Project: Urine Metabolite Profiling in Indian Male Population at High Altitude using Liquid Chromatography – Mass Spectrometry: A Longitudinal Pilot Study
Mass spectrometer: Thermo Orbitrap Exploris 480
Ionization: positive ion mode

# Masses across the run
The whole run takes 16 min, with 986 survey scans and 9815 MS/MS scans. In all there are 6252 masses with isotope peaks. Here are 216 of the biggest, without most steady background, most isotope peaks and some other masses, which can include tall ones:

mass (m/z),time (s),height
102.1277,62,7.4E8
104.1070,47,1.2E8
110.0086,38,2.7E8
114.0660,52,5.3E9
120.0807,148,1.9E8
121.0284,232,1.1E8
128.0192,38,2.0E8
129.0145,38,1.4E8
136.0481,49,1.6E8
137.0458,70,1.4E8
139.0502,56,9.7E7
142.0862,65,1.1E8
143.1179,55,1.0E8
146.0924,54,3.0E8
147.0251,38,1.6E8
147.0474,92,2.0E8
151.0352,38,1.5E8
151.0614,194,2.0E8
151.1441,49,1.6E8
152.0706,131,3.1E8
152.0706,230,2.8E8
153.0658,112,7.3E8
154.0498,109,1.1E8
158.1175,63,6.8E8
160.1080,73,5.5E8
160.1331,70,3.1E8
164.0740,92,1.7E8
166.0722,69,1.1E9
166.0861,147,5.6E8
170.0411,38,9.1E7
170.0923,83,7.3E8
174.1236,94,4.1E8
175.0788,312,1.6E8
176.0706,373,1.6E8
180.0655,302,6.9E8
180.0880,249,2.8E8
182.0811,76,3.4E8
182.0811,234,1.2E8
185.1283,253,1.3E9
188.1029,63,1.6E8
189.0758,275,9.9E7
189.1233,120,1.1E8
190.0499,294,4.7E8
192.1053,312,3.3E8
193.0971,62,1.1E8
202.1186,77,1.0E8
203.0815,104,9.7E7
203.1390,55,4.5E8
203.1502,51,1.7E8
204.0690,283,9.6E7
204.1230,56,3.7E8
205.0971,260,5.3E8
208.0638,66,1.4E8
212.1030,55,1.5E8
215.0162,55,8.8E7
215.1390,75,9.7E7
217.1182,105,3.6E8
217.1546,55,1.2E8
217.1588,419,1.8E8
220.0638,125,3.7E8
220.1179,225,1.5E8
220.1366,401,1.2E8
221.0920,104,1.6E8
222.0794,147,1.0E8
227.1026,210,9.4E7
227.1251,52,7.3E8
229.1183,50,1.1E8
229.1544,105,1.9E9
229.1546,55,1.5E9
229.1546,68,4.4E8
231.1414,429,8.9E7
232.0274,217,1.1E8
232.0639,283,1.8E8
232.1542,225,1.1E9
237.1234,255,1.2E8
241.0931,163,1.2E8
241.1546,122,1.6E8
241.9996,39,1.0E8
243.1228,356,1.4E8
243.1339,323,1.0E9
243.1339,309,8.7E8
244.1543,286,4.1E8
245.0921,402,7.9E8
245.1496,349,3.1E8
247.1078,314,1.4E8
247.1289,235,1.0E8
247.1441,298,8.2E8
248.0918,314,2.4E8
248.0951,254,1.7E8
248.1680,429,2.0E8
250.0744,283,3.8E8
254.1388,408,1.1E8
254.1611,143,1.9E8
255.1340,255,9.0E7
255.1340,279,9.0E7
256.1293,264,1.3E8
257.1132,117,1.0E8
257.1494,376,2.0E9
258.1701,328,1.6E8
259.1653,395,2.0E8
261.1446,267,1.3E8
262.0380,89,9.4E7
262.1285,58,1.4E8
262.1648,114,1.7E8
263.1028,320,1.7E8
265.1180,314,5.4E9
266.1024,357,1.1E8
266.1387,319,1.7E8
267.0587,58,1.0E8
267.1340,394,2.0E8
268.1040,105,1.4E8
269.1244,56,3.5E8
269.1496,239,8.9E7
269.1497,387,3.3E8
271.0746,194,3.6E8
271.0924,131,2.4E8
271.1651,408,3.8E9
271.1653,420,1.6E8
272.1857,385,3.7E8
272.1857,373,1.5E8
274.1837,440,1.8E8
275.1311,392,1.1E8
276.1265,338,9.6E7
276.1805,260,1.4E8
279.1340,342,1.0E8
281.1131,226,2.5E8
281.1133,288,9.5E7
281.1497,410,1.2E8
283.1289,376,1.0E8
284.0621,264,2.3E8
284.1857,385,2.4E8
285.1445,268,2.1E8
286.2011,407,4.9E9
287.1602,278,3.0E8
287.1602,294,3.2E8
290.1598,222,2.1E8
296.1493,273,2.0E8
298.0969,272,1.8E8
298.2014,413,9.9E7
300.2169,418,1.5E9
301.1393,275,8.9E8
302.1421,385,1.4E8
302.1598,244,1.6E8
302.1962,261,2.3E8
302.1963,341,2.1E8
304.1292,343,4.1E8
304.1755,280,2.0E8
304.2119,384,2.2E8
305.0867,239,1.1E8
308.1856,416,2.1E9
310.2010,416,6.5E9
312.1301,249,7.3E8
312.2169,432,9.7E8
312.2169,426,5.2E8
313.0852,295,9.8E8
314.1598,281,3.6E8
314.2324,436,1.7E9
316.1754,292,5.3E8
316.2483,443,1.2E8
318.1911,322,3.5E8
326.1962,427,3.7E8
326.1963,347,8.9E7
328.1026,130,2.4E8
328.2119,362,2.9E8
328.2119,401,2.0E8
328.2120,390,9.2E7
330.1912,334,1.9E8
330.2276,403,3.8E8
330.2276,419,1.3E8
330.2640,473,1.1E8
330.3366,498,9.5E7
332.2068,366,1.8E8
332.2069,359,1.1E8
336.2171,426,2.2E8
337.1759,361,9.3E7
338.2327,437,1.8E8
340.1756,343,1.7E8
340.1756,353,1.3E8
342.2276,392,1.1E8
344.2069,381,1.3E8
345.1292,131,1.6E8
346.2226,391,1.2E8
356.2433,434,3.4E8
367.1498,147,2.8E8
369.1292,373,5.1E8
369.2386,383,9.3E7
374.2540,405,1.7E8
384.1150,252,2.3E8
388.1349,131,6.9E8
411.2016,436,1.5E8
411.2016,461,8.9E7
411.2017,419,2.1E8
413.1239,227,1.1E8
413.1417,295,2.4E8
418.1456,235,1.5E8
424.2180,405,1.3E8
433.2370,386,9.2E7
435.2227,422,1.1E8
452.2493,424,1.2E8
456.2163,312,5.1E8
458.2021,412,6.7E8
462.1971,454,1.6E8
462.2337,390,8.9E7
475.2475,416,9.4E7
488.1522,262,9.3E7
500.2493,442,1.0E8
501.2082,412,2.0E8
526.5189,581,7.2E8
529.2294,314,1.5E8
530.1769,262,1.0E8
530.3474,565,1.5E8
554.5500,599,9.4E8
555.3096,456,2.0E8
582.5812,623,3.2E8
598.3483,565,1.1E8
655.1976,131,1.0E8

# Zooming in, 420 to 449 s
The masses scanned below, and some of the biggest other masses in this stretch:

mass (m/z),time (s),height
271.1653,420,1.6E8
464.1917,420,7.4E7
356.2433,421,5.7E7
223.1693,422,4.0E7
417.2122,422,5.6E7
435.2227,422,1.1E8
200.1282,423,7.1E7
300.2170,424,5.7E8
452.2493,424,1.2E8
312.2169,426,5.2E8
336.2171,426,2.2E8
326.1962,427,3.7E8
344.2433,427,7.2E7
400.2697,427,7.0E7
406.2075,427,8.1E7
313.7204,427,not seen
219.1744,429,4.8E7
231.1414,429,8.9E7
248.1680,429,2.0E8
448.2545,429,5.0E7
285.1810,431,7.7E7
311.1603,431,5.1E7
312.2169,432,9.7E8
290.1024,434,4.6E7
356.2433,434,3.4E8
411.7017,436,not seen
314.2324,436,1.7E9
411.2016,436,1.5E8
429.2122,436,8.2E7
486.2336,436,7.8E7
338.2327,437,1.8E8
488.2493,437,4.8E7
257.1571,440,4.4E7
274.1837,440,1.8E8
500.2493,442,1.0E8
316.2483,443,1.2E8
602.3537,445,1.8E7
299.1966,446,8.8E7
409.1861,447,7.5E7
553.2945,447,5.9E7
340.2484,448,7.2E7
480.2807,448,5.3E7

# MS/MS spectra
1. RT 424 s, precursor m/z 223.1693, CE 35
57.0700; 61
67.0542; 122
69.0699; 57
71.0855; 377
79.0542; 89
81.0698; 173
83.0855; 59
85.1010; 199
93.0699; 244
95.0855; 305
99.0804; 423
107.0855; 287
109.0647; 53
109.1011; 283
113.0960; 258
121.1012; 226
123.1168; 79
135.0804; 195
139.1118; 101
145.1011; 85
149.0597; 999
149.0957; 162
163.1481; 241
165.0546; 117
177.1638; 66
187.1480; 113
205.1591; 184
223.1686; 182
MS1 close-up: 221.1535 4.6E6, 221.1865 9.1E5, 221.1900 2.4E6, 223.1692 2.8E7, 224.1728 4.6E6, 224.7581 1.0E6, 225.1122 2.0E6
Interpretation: Ion formula C14H23O2+; adduct and structure open.
Peak formulas, by exact mass: 223.1686: C14H23O2+ precursor | 205.1591: C14H21O+ (H2O lost) | 187.1480: C14H19+ (2 H2O lost) | 177.1638: C13H21+ (CH2O2 lost) | 163.1481: C12H19+ (C2H4O2 lost) | 149.0957: C10H13O+ (C4H10O lost) | 145.1011: C11H13+ | 139.1118: C9H15O+ (C5H8O lost) | 135.0804: C9H11O+ (C5H12O lost) | 123.1168: C9H15+ (C5H8O2 lost) | 121.1012: C9H13+ (C5H10O2 lost) | 113.0960: C7H13O+ (C7H10O lost) | 109.1011: C8H13+ (C6H10O2 lost) | 109.0647: C7H9O+ (C7H14O lost) | 107.0855: C8H11+ (C6H12O2 lost) | 99.0804: C6H11O+ (C8H12O lost) | 95.0855: C7H11+ (C7H12O2 lost) | 93.0699: C7H9+ (C7H14O2 lost) | 85.1010: C6H13+ (C8H10O2 lost) | 83.0855: C6H11+ (C8H12O2 lost) | 81.0698: C6H9+ (C8H14O2 lost) | 79.0542: C6H7+ (C8H16O2 lost) | 71.0855: C5H11+ (C9H12O2 lost) | 69.0699: C5H9+ (C9H14O2 lost) | 67.0542: C5H7+ (C9H16O2 lost) | 57.0700: C4H9+ (C10H14O2 lost)

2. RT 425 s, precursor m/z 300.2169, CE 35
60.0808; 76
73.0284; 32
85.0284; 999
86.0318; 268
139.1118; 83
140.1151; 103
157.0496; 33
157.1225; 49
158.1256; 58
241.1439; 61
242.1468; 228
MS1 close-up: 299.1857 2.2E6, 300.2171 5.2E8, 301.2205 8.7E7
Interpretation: Fragments are those of a acylcarnitine. Mass fits CAR 9:1, C16H29NO4, as [M+H]+.
Peak formulas, by exact mass: 241.1439: C13H21O4+ (C3H9N lost) | 157.1225: C9H17O2+ (C7H13NO2 lost) | 139.1118: C9H15O+ (C7H15NO3 lost) | 85.0284: C4H5O2+ | 60.0808: C3H10N+

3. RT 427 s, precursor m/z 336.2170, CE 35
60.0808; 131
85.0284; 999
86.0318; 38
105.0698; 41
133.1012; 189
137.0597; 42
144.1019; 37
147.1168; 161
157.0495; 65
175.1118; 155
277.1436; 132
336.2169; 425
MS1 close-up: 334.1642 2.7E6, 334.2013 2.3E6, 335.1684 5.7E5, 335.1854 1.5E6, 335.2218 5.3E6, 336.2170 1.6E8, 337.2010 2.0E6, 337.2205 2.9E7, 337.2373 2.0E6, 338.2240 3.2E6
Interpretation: Tentatively the lipid CAR 12:4 (C19H29NO4, [M+H]+).
Peak formulas, by exact mass: 336.2169: C19H30NO4+ precursor | 277.1436: C16H21O4+ (C3H9N lost) | 175.1118: C12H15O+ (C7H15NO3 lost) | 157.0495: C7H9O4+ (C12H21N lost) | 147.1168: C11H15+ (C8H15NO4 lost) | 137.0597: C8H9O2+ (C11H21NO2 lost) | 133.1012: C10H13+ | 105.0698: C8H9+ | 85.0284: C4H5O2+ | 60.0808: C3H10N+

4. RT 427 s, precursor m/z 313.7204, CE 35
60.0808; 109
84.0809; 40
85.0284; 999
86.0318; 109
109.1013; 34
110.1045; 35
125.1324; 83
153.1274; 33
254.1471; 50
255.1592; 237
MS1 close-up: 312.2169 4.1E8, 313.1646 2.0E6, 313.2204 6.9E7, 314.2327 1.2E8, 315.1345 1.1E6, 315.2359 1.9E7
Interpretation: By mass alone: 85.0284 C4H5O2+, 60.0808 C3H10N+. Commonly read as 85.0284 (the acylcarnitine marker), though other structures fit.

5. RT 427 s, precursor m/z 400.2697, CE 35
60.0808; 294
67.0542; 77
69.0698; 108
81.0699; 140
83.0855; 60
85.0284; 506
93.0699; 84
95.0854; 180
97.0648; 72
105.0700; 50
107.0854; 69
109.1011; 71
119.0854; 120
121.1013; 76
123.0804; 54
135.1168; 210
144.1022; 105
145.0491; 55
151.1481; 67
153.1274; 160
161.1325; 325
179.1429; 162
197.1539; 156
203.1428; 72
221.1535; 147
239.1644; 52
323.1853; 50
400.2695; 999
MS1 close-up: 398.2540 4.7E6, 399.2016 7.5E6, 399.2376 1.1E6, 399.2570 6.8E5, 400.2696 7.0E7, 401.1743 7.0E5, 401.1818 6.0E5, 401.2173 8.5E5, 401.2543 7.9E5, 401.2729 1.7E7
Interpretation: [M+H]+ of CAR 14:2;O2, C21H37NO6 (rule-based lipid annotation).
Peak formulas, by exact mass: 400.2695: C21H38NO6+ precursor | 323.1853: C18H27O5+ | 239.1644: C14H23O3+ (C7H15NO3 lost) | 221.1535: C14H21O2+ (C7H17NO4 lost) | 203.1428: C14H19O+ | 197.1539: C12H21O2+ | 179.1429: C12H19O+ | 161.1325: C12H17+ | 153.1274: C10H17O+ | 151.1481: C11H19+ | 145.0491: C6H9O4+ | 144.1022: C7H14NO2+ | 135.1168: C10H15+ | 123.0804: C8H11O+ | 121.1013: C9H13+ | 119.0854: C9H11+ | 109.1011: C8H13+ | 107.0854: C8H11+ | 105.0700: C8H9+ | 97.0648: C6H9O+ | 95.0854: C7H11+ | 93.0699: C7H9+ | 85.0284: C4H5O2+ | 83.0855: C6H11+ | 81.0699: C6H9+ | 69.0698: C5H9+ | 67.0542: C5H7+ | 60.0808: C3H10N+

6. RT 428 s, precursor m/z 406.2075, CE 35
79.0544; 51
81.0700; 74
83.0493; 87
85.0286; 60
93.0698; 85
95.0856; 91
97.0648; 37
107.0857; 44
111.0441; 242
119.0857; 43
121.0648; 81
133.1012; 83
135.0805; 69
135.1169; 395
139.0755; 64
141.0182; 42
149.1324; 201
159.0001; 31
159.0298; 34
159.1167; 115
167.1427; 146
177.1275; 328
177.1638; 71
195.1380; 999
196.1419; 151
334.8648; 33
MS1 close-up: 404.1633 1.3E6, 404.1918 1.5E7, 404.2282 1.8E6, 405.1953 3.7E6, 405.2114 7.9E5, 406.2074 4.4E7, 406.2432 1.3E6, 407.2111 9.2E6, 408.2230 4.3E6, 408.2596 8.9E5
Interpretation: Likely formula C18H28O9 ([M+NH4]+, ion C18H32NO9+).
Peak formulas, by exact mass: 195.1380: C12H19O2+ | 177.1638: C13H21+ | 177.1275: C12H17O+ | 167.1427: C11H19O+ | 159.1167: C12H15+ | 149.1324: C11H17+ | 141.0182: C6H5O4+ | 139.0755: C8H11O2+ | 135.1169: C10H15+ | 135.0805: C9H11O+ | 133.1012: C10H13+ | 121.0648: C8H9O+ | 119.0857: C9H11+ | 111.0441: C6H7O2+ | 107.0857: C8H11+ | 95.0856: C7H11+ | 93.0698: C7H9+ | 85.0286: C4H5O2+ | 83.0493: C5H7O+ | 81.0700: C6H9+ | 79.0544: C6H7+

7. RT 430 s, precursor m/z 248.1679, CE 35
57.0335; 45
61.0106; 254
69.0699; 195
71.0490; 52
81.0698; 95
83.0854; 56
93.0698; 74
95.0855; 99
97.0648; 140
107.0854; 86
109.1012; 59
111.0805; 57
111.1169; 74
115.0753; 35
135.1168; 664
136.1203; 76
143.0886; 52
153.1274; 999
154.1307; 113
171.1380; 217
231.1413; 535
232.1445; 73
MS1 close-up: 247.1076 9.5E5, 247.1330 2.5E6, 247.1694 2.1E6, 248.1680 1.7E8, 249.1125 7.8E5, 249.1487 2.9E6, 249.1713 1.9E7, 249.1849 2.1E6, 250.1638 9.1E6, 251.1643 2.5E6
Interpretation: Ion formula C12H26NO2S+; adduct and structure open.
Peak formulas, by exact mass: 231.1413: C12H23O2S+ (NH3 lost) | 171.1380: C10H19O2+ (C2H7NS lost) | 153.1274: C10H17O+ | 143.0886: C8H15S+ (C4H11NO2 lost) | 135.1168: C10H15+ | 111.1169: C8H15+ (C4H11NO2S lost) | 111.0805: C7H11O+ | 109.1012: C8H13+ | 107.0854: C8H11+ | 97.0648: C6H9O+ | 95.0855: C7H11+ | 93.0698: C7H9+ | 83.0854: C6H11+ (C6H15NO2S lost) | 81.0698: C6H9+ | 71.0490: C4H7O+ (C8H19NOS lost) | 69.0699: C5H9+ (C7H17NO2S lost) | 61.0106: C2H5S+ (C10H21NO2 lost) | 57.0335: C3H5O+ (C9H21NOS lost)

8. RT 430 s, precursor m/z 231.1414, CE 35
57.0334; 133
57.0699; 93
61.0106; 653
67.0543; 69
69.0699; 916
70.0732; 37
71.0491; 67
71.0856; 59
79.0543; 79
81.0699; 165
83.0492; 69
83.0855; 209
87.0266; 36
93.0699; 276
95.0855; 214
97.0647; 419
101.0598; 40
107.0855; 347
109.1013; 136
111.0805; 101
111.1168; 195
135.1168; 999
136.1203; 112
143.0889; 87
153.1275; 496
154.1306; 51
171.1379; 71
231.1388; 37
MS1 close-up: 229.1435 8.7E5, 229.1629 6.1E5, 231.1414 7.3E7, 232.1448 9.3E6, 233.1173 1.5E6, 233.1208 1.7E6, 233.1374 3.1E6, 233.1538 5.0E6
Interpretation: Comes out with scan 7, whose fragments include this mass, so it may be a piece formed before the scan. Without that clue: Ion formula C12H23O2S+; adduct and structure open.
Peak formulas, by exact mass: 231.1388: C12H23O2S+ precursor | 171.1379: C10H19O2+ (C2H4S lost) | 153.1275: C10H17O+ (C2H6OS lost) | 143.0889: C8H15S+ (C4H8O2 lost) | 135.1168: C10H15+ | 111.1168: C8H15+ (C4H8O2S lost) | 111.0805: C7H11O+ (C5H12OS lost) | 109.1013: C8H13+ (C4H10O2S lost) | 107.0855: C8H11+ | 97.0647: C6H9O+ (C6H14OS lost) | 95.0855: C7H11+ (C5H12O2S lost) | 93.0699: C7H9+ | 83.0855: C6H11+ (C6H12O2S lost) | 83.0492: C5H7O+ (C7H16OS lost) | 81.0699: C6H9+ (C6H14O2S lost) | 79.0543: C6H7+ | 71.0856: C5H11+ (C7H12O2S lost) | 71.0491: C4H7O+ (C8H16OS lost) | 69.0699: C5H9+ (C7H14O2S lost) | 67.0543: C5H7+ (C7H16O2S lost) | 61.0106: C2H5S+ (C10H18O2 lost) | 57.0699: C4H9+ (C8H14O2S lost) | 57.0334: C3H5O+ (C9H18OS lost)

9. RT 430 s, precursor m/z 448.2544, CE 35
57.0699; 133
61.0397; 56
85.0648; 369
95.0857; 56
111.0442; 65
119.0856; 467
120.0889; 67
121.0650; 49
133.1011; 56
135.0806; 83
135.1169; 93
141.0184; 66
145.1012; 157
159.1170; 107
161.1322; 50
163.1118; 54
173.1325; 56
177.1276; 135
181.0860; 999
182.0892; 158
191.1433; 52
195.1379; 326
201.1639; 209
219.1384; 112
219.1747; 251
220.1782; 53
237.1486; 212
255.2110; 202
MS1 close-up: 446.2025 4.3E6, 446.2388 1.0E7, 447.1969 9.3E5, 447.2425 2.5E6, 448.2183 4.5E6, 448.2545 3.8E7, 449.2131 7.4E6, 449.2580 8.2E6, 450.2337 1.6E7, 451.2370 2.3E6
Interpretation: Tentative composition C21H38NO9+.
Peak formulas, by exact mass: 255.2110: C19H27+ | 237.1486: C14H21O3+ | 219.1747: C15H23O+ | 219.1384: C14H19O2+ | 201.1639: C15H21+ | 195.1379: C12H19O2+ | 191.1433: C13H19O+ | 181.0860: C10H13O3+ | 177.1276: C12H17O+ | 173.1325: C13H17+ | 163.1118: C11H15O+ | 161.1322: C12H17+ | 159.1170: C12H15+ | 145.1012: C11H13+ | 141.0184: C6H5O4+ | 135.1169: C10H15+ | 135.0806: C9H11O+ | 133.1011: C10H13+ | 121.0650: C8H9O+ | 119.0856: C9H11+ | 111.0442: C6H7O2+ | 95.0857: C7H11+ | 85.0648: C5H9O+ | 57.0699: C4H9+

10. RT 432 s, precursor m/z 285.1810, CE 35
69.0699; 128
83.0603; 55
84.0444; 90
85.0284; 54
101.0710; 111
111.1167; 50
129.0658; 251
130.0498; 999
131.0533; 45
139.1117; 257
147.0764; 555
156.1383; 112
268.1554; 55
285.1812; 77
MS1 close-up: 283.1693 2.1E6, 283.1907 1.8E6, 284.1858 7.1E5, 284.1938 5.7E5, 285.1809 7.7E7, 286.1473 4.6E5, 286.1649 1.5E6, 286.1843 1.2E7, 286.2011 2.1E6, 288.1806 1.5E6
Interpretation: Ion formula C14H25N2O4+; adduct and structure open. Likely class: Carboxylic acids and derivatives.
Peak formulas, by exact mass: 285.1812: C14H25N2O4+ precursor | 156.1383: C9H18NO+ (C5H7NO3 lost) | 147.0764: C5H11N2O3+ (C9H14O lost) | 139.1117: C9H15O+ (C5H10N2O3 lost) | 130.0498: C5H8NO3+ (C9H17NO lost) | 129.0658: C5H9N2O2+ (C9H16O2 lost) | 111.1167: C8H15+ (C6H10N2O4 lost) | 101.0710: C4H9N2O+ (C10H16O3 lost) | 85.0284: C4H5O2+ | 84.0444: C4H6NO+ | 83.0603: C4H7N2+ | 69.0699: C5H9+

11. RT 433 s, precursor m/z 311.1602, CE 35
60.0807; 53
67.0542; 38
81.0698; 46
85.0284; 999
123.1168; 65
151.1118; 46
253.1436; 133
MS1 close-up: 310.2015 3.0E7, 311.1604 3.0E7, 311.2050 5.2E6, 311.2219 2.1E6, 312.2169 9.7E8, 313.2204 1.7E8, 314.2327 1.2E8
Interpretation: Ion formula C15H23N2O5+; adduct and structure open.
Peak formulas, by exact mass: 253.1436: C14H21O4+ (CH2N2O lost) | 151.1118: C10H15O+ (C5H8N2O4 lost) | 123.1168: C9H15+ (C6H8N2O5 lost) | 85.0284: C4H5O2+ | 81.0698: C6H9+ | 60.0807: C3H10N+

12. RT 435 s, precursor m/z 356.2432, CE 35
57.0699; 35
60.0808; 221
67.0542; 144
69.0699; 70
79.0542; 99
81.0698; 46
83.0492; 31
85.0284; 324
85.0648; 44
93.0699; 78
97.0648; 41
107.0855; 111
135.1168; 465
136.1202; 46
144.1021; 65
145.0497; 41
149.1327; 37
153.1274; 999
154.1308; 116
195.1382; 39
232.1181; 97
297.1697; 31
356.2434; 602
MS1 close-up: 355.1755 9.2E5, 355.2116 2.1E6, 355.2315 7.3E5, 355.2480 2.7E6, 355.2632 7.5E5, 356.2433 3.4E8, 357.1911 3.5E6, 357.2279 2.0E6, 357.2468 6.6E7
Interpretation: Ion formula C19H34NO5+; adduct and structure open.
Peak formulas, by exact mass: 356.2434: C19H34NO5+ precursor | 232.1181: C10H18NO5+ (C9H16 lost) | 153.1274: C10H17O+ | 145.0497: C6H9O4+ | 144.1021: C7H14NO2+ | 135.1168: C10H15+ | 107.0855: C8H11+ | 97.0648: C6H9O+ | 93.0699: C7H9+ | 85.0648: C5H9O+ | 85.0284: C4H5O2+ | 81.0698: C6H9+ | 79.0542: C6H7+ | 69.0699: C5H9+ | 67.0542: C5H7+ | 60.0808: C3H10N+

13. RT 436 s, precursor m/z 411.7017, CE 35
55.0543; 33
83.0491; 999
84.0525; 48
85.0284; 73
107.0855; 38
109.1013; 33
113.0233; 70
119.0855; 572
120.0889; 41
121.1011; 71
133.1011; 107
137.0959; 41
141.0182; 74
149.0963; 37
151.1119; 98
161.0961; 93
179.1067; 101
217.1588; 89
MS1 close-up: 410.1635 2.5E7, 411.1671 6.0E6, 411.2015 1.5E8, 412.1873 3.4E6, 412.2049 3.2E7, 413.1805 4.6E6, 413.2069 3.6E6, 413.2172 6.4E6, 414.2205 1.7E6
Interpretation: By mass alone: 151.1119 C10H15O+, 141.0182 C6H5O4+, 133.1011 C10H13+, 121.1011 C9H13+, 119.0855 C9H11+, 113.0233 C5H5O3+, 85.0284 C4H5O2+, 83.0491 C5H7O+.

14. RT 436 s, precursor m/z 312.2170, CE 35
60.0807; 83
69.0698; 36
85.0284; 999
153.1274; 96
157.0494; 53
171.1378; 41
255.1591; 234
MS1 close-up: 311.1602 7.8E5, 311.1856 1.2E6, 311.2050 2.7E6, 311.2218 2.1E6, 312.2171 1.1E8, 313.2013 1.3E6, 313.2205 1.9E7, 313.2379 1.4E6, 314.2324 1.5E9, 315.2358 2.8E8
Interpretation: Ion formula C17H30NO4+; adduct and structure open.
Peak formulas, by exact mass: 255.1591: C14H23O4+ (C3H7N lost) | 171.1378: C10H19O2+ (C7H11NO2 lost) | 157.0494: C7H9O4+ (C10H21N lost) | 153.1274: C10H17O+ (C7H13NO3 lost) | 85.0284: C4H5O2+ | 60.0807: C3H10N+

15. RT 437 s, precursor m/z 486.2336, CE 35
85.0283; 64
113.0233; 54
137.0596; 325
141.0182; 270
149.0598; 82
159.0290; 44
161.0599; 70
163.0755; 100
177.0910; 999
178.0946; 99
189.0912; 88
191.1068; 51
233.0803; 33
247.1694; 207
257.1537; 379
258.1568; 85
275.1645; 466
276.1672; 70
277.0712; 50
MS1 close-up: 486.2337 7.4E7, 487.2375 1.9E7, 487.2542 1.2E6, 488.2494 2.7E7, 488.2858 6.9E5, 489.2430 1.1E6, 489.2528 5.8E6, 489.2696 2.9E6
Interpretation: Likely formula C23H32O10 ([M+NH4]+, ion C23H36NO10+).
Peak formulas, by exact mass: 275.1645: C17H23O3+ | 257.1537: C17H21O2+ | 247.1694: C16H23O2+ | 191.1068: C12H15O2+ | 189.0912: C12H13O2+ | 177.0910: C11H13O2+ | 163.0755: C10H11O2+ | 161.0599: C10H9O2+ | 159.0290: C6H7O5+ | 149.0598: C9H9O2+ | 141.0182: C6H5O4+ | 137.0596: C8H9O2+ | 113.0233: C5H5O3+ | 85.0283: C4H5O2+

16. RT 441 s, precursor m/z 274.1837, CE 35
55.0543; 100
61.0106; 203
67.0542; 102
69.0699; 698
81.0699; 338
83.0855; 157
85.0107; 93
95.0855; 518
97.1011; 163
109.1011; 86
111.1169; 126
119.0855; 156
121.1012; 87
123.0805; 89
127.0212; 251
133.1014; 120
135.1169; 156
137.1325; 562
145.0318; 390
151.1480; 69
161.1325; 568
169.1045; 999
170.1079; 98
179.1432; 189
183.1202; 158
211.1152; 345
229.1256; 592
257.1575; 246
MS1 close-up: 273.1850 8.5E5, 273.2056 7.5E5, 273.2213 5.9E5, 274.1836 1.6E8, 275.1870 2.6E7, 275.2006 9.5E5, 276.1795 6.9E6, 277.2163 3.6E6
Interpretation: Ion formula C14H28NO2S+; adduct and structure open.
Peak formulas, by exact mass: 257.1575: C14H25O2S+ (NH3 lost) | 229.1256: C12H21O2S+ (C2H7N lost) | 211.1152: C12H19OS+ | 183.1202: C11H19S+ (C3H9NO2 lost) | 179.1432: C12H19O+ | 169.1045: C10H17S+ (C4H11NO2 lost) | 161.1325: C12H17+ | 151.1480: C11H19+ (C3H9NO2S lost) | 145.0318: C6H9O2S+ (C8H19N lost) | 137.1325: C10H17+ (C4H11NO2S lost) | 135.1169: C10H15+ | 133.1014: C10H13+ | 127.0212: C6H7OS+ | 123.0805: C8H11O+ | 121.1012: C9H13+ | 119.0855: C9H11+ | 111.1169: C8H15+ (C6H13NO2S lost) | 109.1011: C8H13+ (C6H15NO2S lost) | 97.1011: C7H13+ (C7H15NO2S lost) | 95.0855: C7H11+ (C7H17NO2S lost) | 85.0107: C4H5S+ (C10H23NO2 lost) | 83.0855: C6H11+ (C8H17NO2S lost) | 81.0699: C6H9+ (C8H19NO2S lost) | 69.0699: C5H9+ | 67.0542: C5H7+ | 61.0106: C2H5S+ | 55.0543: C4H7+

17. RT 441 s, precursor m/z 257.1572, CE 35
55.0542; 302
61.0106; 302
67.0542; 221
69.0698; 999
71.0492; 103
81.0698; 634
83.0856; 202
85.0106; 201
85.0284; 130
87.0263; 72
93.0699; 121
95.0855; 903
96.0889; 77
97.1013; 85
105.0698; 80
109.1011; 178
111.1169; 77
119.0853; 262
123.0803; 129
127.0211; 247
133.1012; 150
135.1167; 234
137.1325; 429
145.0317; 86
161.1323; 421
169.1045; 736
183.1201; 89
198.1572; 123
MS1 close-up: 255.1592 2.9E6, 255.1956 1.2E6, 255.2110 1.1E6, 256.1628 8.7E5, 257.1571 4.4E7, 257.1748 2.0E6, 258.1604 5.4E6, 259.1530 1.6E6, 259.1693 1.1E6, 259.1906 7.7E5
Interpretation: Elutes with scan 16, which has this ion among its fragments, so it may be a piece formed before the scan. Without that clue: Tentative composition C14H25O2S+.
Peak formulas, by exact mass: 183.1201: C11H19S+ (C3H6O2 lost) | 169.1045: C10H17S+ (C4H8O2 lost) | 161.1323: C12H17+ | 145.0317: C6H9O2S+ (C8H16 lost) | 137.1325: C10H17+ (C4H8O2S lost) | 135.1167: C10H15+ (C4H10O2S lost) | 133.1012: C10H13+ | 127.0211: C6H7OS+ (C8H18O lost) | 123.0803: C8H11O+ (C6H14OS lost) | 119.0853: C9H11+ | 111.1169: C8H15+ (C6H10O2S lost) | 109.1011: C8H13+ (C6H12O2S lost) | 105.0698: C8H9+ | 97.1013: C7H13+ (C7H12O2S lost) | 95.0855: C7H11+ (C7H14O2S lost) | 93.0699: C7H9+ (C7H16O2S lost) | 87.0263: C4H7S+ (C10H18O2 lost) | 85.0284: C4H5O2+ (C10H20S lost) | 85.0106: C4H5S+ (C10H20O2 lost) | 83.0856: C6H11+ (C8H14O2S lost) | 81.0698: C6H9+ (C8H16O2S lost) | 71.0492: C4H7O+ (C10H18OS lost) | 69.0698: C5H9+ (C9H16O2S lost) | 67.0542: C5H7+ (C9H18O2S lost) | 61.0106: C2H5S+ (C12H20O2 lost) | 55.0542: C4H7+

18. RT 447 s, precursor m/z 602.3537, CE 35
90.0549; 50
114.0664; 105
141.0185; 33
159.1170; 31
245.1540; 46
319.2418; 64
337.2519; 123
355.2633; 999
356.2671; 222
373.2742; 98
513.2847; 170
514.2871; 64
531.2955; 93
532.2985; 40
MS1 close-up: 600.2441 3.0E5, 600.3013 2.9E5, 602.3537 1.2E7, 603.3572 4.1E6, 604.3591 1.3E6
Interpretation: Ion formula C30H52NO11+; adduct and structure open. Some main peaks are unassigned, so the spectrum may be mixed.

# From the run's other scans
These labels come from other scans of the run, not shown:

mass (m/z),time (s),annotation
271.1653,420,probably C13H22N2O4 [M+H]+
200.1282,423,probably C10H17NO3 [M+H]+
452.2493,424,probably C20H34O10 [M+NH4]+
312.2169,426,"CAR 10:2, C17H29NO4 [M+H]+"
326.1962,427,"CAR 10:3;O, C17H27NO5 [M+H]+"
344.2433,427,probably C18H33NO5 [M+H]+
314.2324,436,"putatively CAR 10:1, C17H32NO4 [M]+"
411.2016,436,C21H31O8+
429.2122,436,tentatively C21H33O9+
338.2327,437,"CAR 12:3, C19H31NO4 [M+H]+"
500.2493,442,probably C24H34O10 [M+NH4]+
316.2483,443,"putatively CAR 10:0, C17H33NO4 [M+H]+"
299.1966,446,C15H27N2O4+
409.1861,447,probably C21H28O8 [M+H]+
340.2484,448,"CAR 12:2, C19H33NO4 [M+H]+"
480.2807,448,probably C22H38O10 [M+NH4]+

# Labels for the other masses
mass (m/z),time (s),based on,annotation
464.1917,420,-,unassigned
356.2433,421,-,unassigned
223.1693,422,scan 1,C14H23O2+
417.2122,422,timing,probably [M+H-H2O]+ of the molecule that gives 452.2493 (C20H34O10)
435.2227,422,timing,probably [M+H]+ of the molecule that gives 452.2493 (C20H34O10)
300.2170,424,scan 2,"CAR 9:1, C16H29NO4 [M+H]+"
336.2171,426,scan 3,"tentatively CAR 12:4, C19H29NO4 [M+H]+"
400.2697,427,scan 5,"CAR 14:2;O2, C21H37NO6 [M+H]+"
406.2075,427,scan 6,probably C18H28O9 [M+NH4]+
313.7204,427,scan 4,unassigned
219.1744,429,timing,probably an in-source fragment of the molecule that gives 448.2545 (tentatively C21H38NO9+)
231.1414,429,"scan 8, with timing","C12H23O2S+, probably an in-source fragment of the molecule that gives 248.1680 (C12H26NO2S+)"
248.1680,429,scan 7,C12H26NO2S+
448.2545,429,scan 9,tentatively C21H38NO9+
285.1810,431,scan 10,C14H25N2O4+
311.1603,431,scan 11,C15H23N2O5+
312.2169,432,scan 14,C17H30NO4+
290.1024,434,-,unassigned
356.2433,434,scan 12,C19H34NO5+
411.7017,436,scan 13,unassigned
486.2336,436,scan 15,probably C23H32O10 [M+NH4]+
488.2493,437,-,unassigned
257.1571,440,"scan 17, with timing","C14H25O2S+, probably an in-source fragment of the molecule that gives 274.1837 (C14H28NO2S+)"
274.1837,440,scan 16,C14H28NO2S+
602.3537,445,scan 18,probably C30H52NO11+ (the spectrum may be mixed)
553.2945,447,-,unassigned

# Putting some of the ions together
- At 424 s, 3 masses probably come from one molecule, C20H34O10: 452.2493 [M+NH4]+, 435.2227 [M+H]+ and 417.2122 [M+H-H2O]+.